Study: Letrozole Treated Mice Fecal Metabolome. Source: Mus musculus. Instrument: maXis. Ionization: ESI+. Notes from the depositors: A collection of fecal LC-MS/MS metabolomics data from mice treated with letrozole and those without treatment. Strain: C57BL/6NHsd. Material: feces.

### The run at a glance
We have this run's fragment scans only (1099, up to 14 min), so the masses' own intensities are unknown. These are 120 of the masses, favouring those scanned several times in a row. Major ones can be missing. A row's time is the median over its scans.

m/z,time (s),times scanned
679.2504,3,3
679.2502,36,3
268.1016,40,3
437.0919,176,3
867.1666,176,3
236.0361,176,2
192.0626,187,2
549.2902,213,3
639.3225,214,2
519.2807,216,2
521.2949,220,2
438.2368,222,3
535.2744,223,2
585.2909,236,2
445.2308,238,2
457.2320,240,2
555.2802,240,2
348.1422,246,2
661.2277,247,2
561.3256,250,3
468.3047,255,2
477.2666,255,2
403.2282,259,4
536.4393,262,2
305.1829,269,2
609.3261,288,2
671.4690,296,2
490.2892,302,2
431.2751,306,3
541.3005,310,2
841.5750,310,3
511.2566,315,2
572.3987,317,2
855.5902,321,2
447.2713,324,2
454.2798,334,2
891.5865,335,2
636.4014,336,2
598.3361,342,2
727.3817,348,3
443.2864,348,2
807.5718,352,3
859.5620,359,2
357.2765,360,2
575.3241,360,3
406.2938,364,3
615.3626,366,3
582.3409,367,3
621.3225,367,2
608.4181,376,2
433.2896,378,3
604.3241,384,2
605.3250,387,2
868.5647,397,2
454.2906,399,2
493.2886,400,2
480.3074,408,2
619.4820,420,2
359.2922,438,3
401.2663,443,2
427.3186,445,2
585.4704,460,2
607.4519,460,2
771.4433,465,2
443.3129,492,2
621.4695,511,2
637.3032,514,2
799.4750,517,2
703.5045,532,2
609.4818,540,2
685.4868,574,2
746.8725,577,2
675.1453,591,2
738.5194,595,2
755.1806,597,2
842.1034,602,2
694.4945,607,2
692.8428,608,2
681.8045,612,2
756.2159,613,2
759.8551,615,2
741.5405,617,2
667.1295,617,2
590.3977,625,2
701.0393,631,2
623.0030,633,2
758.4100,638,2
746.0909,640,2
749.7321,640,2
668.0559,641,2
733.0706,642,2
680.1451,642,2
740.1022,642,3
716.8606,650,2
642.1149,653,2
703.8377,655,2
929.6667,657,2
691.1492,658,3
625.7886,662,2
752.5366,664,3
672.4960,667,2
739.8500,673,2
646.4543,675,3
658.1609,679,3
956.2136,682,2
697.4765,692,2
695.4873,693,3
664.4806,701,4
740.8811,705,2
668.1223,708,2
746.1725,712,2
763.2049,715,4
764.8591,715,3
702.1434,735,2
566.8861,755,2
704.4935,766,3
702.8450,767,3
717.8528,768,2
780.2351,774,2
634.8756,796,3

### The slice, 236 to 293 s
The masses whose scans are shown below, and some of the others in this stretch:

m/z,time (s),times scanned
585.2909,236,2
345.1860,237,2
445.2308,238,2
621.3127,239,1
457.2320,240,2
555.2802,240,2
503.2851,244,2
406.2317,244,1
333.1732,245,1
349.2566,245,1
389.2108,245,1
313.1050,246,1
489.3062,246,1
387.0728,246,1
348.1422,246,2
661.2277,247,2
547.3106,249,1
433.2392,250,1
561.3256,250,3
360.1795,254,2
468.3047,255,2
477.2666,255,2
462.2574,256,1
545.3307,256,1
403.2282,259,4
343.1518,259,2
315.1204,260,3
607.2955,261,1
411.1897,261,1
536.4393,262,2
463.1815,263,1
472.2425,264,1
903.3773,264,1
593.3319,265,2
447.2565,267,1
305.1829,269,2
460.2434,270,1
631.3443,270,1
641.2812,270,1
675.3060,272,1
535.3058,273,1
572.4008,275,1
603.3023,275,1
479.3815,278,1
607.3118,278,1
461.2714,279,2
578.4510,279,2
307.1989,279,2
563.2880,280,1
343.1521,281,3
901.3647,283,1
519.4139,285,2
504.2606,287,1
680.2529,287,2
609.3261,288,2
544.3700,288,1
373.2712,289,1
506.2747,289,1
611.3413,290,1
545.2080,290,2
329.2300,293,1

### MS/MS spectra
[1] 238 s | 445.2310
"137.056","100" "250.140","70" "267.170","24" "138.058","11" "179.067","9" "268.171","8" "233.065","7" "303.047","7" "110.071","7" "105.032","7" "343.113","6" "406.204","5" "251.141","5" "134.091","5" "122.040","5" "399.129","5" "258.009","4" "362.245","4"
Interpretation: The ion is C24H33N2O6+.

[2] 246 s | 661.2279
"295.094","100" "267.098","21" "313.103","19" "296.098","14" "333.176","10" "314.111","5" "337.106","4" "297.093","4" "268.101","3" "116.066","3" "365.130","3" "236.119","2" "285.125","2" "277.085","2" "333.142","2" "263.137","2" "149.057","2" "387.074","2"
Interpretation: Ion formula probably C36H37O12+. Confidence 0.66.
Assigned peaks: 267.098 = C17H15O3+ | 295.094 = C18H15O4+ | 313.103 = C18H17O5+

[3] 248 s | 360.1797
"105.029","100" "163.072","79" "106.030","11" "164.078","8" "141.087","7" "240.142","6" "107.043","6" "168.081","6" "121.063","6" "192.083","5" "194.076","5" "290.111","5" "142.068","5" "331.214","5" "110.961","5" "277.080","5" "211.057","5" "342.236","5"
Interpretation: The ion is C20H26NO5+. Some main peaks are unassigned, so the spectrum may be mixed.

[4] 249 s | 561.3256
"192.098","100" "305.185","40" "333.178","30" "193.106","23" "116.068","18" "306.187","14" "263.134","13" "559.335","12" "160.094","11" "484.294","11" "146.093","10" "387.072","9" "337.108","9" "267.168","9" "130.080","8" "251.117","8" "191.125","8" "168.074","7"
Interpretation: Likely formula C29H44N4O7 ([M+H]+, ion C29H45N4O7+). A better scan would help confirm this. Confidence 0.87.
Assigned peaks: 168.074 = C7H10N3O2+ | 191.125 = C9H19O4+ | 263.134 = C14H19N2O3+ | 267.168 = C14H23N2O3+ | 333.178 = C18H25N2O4+ | 484.294 = C24H42N3O7+ loss of C5H3N

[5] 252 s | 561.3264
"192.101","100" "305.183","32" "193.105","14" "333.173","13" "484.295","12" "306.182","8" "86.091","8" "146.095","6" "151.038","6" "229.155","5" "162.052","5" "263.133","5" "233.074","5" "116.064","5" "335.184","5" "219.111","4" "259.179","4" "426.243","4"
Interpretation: Likely formula C29H44N4O7 ([M+H]+, ion C29H45N4O7+). Confidence 0.87.
Assigned peaks: 146.095 = C10H12N+ | 151.038 = C8H7O3+ | 192.101 = C11H14NO2+ | 219.111 = C12H15N2O2+ | 233.074 = C8H13N2O6+ | 263.133 = C9H19N4O5+ | 305.183 = C17H25N2O3+ | 306.182 = C21H24NO+ | 333.173 = C13H25N4O6+ | 484.295 = C24H42N3O7+ loss of C5H3N

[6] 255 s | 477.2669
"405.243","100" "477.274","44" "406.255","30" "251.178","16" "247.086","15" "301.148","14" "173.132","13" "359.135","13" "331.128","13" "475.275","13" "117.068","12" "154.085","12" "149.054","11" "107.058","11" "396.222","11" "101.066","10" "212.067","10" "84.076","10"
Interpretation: Fragments with one fitting formula: 173.132 C13H17+, 154.085 C8H12NO2+, 117.068 C9H9+.

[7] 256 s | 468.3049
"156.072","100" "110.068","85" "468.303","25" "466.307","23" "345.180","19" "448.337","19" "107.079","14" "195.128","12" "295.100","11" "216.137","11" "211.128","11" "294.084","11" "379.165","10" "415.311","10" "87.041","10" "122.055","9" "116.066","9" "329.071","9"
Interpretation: Likely formula C24H41N3O6 ([M+H]+, ion C24H42N3O6+). Some main peaks are unassigned, so the spectrum may be mixed.

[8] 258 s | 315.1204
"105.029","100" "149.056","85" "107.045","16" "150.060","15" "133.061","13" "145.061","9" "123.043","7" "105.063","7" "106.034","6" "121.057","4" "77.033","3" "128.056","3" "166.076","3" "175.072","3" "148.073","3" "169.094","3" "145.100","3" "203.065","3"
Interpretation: The ion is C18H19O5+. A better scan would help confirm this. Some main peaks are unassigned, so the spectrum may be mixed.

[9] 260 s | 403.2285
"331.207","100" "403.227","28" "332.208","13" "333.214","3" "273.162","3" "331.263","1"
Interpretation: Likely formula C18H36O8 ([M+Na]+, ion C18H36NaO8+). Confidence 0.85.

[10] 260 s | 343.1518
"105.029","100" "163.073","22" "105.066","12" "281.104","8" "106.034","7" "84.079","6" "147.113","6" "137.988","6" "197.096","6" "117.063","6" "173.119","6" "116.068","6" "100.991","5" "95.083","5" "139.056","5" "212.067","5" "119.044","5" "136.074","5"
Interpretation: Ion formula probably C20H23O5+. Some main peaks are unassigned, so the spectrum may be mixed.

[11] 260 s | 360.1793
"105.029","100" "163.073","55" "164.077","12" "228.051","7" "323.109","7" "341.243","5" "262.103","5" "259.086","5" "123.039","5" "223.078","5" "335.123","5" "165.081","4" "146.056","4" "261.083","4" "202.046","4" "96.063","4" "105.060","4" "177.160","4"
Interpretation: The ion is C20H26NO5+. Some main peaks are unassigned, so the spectrum may be mixed.

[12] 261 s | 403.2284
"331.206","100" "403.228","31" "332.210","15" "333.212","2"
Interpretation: Likely formula C18H36O8 ([M+Na]+, ion C18H36NaO8+). Confidence 0.85.

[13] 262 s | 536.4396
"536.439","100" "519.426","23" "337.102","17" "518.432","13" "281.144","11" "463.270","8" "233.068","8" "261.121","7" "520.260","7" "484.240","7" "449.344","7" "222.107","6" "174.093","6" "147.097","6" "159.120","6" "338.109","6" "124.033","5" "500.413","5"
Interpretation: Neutral losses: 2 H2O to 500.413.

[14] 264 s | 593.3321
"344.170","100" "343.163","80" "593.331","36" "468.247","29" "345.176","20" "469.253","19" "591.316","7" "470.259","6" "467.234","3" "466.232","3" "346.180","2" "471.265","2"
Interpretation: Likely formula C33H44N4O6 ([M+H]+, ion C33H45N4O6+). Confidence 0.88. Class: Tetrapyrroles and derivatives.
Chance of each structure for C33H44N4O6 [M+H]+: CCC1=C(C)C(=O)NC1CC1=NC(=Cc2[nH]c(CC3NC(=O)C(CC)C3C)c(C)c2CCC(=O)O)C(CCC(=O)O)=C1C (in silico) 0.12 | CCC=C(C)C(Cc1[nH]c(C=C2N=C(CC3NC(=O)C(C)=C3CC)C(C)=C2CCC(=O)O)c(CCC(=O)O)c1C)NC=O 0.04 | something else 0.84
Assigned peaks: 469.253 = C28H37O6+ | 470.259 = C26H36N3O5+ | 593.331 = C33H45N4O6+ (precursor)

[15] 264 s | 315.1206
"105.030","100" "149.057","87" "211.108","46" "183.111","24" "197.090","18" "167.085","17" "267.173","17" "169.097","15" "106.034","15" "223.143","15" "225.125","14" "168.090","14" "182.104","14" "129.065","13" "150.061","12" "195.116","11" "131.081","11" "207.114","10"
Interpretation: The ion is C18H19O5+. Some main peaks are unassigned, so the spectrum may be mixed.

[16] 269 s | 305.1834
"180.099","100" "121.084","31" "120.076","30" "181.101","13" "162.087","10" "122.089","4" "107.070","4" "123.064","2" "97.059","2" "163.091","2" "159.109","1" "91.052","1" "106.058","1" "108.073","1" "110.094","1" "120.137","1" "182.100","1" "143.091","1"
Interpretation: Fragments with one fitting formula: 121.084 C5H13O3+. Candidate ion formulas, none certain: C17H25N2O3+, score 0.13.

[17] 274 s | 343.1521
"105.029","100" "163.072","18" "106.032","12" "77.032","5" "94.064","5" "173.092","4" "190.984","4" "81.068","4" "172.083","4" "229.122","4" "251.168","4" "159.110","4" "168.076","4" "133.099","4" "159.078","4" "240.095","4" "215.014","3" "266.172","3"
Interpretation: Ion formula probably C20H23O5+. Some main peaks are unassigned, so the spectrum may be mixed.

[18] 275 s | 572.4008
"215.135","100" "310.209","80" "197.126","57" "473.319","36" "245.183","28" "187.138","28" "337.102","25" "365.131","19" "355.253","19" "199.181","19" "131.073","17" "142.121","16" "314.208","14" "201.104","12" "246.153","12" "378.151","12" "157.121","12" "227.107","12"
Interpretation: Ion formula probably C28H54N5O7+. Confidence 0.61.
Assigned peaks: 142.121 = C8H16NO+ | 157.121 = C9H17O2+ | 197.126 = C10H17N2O2+ | 245.183 = C12H25N2O3+ | 246.153 = C9H20N5O3+ | 310.209 = C16H28N3O3+ | 314.208 = C20H28NO2+ | 473.319 = C24H45N2O7+ loss of C4H9N3

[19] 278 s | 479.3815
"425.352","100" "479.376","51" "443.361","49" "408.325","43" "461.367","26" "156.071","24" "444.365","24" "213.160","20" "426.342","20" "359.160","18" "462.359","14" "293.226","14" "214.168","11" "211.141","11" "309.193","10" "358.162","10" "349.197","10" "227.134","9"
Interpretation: Neutral losses: H2O to 461.367.

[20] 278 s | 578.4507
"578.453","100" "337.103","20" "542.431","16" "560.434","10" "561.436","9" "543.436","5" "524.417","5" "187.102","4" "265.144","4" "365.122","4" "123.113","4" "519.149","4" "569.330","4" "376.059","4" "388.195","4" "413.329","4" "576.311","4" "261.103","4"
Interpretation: Neutral losses: H2O to 560.434, 3 H2O to 524.417.

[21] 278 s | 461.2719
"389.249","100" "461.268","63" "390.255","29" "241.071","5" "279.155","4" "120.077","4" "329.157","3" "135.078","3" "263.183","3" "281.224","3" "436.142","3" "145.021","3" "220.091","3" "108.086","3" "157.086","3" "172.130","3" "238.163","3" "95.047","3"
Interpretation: Likely formula C21H42O9 ([M+Na]+, ion C21H42NaO9+). A better scan would help confirm this. Confidence 0.91.
Chance of each structure for C21H42O9 [M+Na]+: CCCCCCOCCOCCOCCOCCOCCOCCOCCC(=O)O 0.35 | CC(O)COC(C)COC(C)COC(C)COC(C)COC(C)COCCC(=O)O 0.15 | something else 0.50

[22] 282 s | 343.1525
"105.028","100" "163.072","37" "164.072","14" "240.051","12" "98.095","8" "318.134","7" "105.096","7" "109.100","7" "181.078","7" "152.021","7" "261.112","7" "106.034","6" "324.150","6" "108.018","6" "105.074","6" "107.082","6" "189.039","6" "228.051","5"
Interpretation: The ion is C20H23O5+. A better scan would help confirm this. Some main peaks are unassigned, so the spectrum may be mixed.

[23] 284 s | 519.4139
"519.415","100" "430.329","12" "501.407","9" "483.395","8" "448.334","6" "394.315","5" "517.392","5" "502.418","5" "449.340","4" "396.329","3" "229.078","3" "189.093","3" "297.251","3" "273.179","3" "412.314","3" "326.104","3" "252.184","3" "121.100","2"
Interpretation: Fragments with one fitting formula: 121.100 C9H13+.

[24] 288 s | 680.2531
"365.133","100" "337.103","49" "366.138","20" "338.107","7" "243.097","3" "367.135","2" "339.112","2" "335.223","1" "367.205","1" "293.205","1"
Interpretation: Candidate ion formulas, none certain: C32H42NO15+, score 0.39.

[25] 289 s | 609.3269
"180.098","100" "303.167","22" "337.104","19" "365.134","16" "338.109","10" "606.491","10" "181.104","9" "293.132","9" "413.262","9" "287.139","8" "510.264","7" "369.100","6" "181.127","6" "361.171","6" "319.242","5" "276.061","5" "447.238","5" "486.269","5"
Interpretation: Likely formula C33H44N4O7 ([M+H]+, ion C33H45N4O7+). Confidence 0.80. Class: Tetrapyrroles and derivatives. A better scan would help confirm this.
Chance of each structure for C33H44N4O7 [M+H]+: CCC1=C(C)C(Cc2[nH]c(Cc3[nH]c(CC4NC(=O)C(C)=C4CCO)c(C)c3CCC(=O)O)c(CCC(=O)O)c2C)NC1=O 0.22 | CC=C1C(=O)NC(Cc2[nH]c(Cc3[nH]c(=CC4NC(=O)C(C)C4CC)c(=CO)c3CCC(=O)O)c(CCC(=O)O)c2C)C1C 0.03 | CCC1C(=O)NC(Cc2[nH]c(Cc3[nH]c(C=C4NC(=O)C(C)C4CC)c(C)c3CCC(=O)O)c(CCC(=O)O)c2C)C1=CO 0.03 | something else 0.72
Assigned peaks: 181.127 = C5H17N4O3+ | 287.139 = C21H19O+ | 293.132 = C11H21N2O7+ | 303.167 = C17H23N2O3+ | 337.104 = C20H17O5+ | 338.109 = C18H16N3O4+ | 361.171 = C19H25N2O5+ | 365.134 = C22H21O5+ | 447.238 = C31H31N2O+ | 486.269 = C30H36N3O3+

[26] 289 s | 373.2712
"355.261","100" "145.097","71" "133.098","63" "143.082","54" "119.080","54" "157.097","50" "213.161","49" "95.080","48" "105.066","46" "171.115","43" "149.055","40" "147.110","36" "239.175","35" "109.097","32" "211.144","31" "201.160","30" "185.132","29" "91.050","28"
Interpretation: The ion is C24H37O3+. Some main peaks are unassigned, so the spectrum may be mixed.

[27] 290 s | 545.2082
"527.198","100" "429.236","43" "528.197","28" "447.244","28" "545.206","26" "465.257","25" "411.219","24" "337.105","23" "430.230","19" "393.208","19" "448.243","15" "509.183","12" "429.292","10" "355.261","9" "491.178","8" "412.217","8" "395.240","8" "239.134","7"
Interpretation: Neutral losses: 2 H2O to 509.183.

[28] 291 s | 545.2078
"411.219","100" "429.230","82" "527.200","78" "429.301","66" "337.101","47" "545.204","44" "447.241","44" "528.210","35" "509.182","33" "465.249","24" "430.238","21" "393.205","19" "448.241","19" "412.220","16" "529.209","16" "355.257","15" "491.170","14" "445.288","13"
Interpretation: Neutral losses: 2 H2O to 509.182, 3 H2O to 491.170, SO3 to 465.249.

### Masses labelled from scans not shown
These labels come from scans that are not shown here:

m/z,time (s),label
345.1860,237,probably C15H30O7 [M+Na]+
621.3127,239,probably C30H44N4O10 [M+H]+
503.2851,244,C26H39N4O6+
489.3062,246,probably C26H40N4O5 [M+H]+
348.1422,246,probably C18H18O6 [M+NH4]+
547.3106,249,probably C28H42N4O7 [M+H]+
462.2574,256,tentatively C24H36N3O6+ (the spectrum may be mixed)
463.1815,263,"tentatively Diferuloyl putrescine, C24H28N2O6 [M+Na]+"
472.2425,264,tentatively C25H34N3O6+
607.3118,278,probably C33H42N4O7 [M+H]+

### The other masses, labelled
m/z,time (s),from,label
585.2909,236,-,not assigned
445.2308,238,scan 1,probably C24H33N2O6+
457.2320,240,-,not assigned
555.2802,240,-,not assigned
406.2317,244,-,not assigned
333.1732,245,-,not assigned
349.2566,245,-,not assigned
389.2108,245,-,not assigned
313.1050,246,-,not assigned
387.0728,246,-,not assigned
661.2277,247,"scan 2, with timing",probably [2M+H]+ of the molecule that gives 348.1422 (C18H18O6)
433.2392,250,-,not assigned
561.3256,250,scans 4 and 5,probably C29H44N4O7 [M+H]+
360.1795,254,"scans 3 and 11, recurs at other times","probably C20H26NO5+ (the spectrum may be mixed) (perhaps background, or a peak's tail)"
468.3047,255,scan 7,probably C24H41N3O6 [M+H]+ (the spectrum may be mixed)
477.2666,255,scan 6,not assigned
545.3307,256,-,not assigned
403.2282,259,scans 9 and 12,probably C18H36O8 [M+Na]+
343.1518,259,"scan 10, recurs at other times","tentatively C20H23O5+ (the spectrum may be mixed) (perhaps background, or a peak's tail)"
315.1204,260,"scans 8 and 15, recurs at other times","probably C18H19O5+ (the spectrum may be mixed) (perhaps background, or a peak's tail)"
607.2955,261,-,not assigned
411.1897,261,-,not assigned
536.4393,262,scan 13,not assigned
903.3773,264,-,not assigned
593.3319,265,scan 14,probably C33H44N4O6 [M+H]+
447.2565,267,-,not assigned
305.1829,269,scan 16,not assigned
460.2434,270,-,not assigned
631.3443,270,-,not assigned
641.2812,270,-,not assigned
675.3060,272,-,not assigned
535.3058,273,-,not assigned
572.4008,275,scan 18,tentatively C28H54N5O7+
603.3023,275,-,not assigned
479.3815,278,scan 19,not assigned
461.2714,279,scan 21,probably C21H42O9 [M+Na]+
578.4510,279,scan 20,not assigned
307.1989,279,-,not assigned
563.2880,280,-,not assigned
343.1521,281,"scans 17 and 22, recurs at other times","tentatively C20H23O5+ (the spectrum may be mixed) (perhaps background, or a peak's tail)"
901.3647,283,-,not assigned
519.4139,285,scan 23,not assigned
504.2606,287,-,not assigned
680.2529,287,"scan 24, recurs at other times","not assigned (perhaps background, or a peak's tail)"
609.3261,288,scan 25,probably C33H44N4O7 [M+H]+
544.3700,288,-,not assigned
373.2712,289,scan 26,probably C24H37O3+ (the spectrum may be mixed)
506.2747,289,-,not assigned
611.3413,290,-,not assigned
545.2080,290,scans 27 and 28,not assigned
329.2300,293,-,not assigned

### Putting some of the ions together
- At 246 s, 2 masses probably come from one molecule, C18H18O6: 348.1422 [M+NH4]+ and 661.2277 [2M+H]+.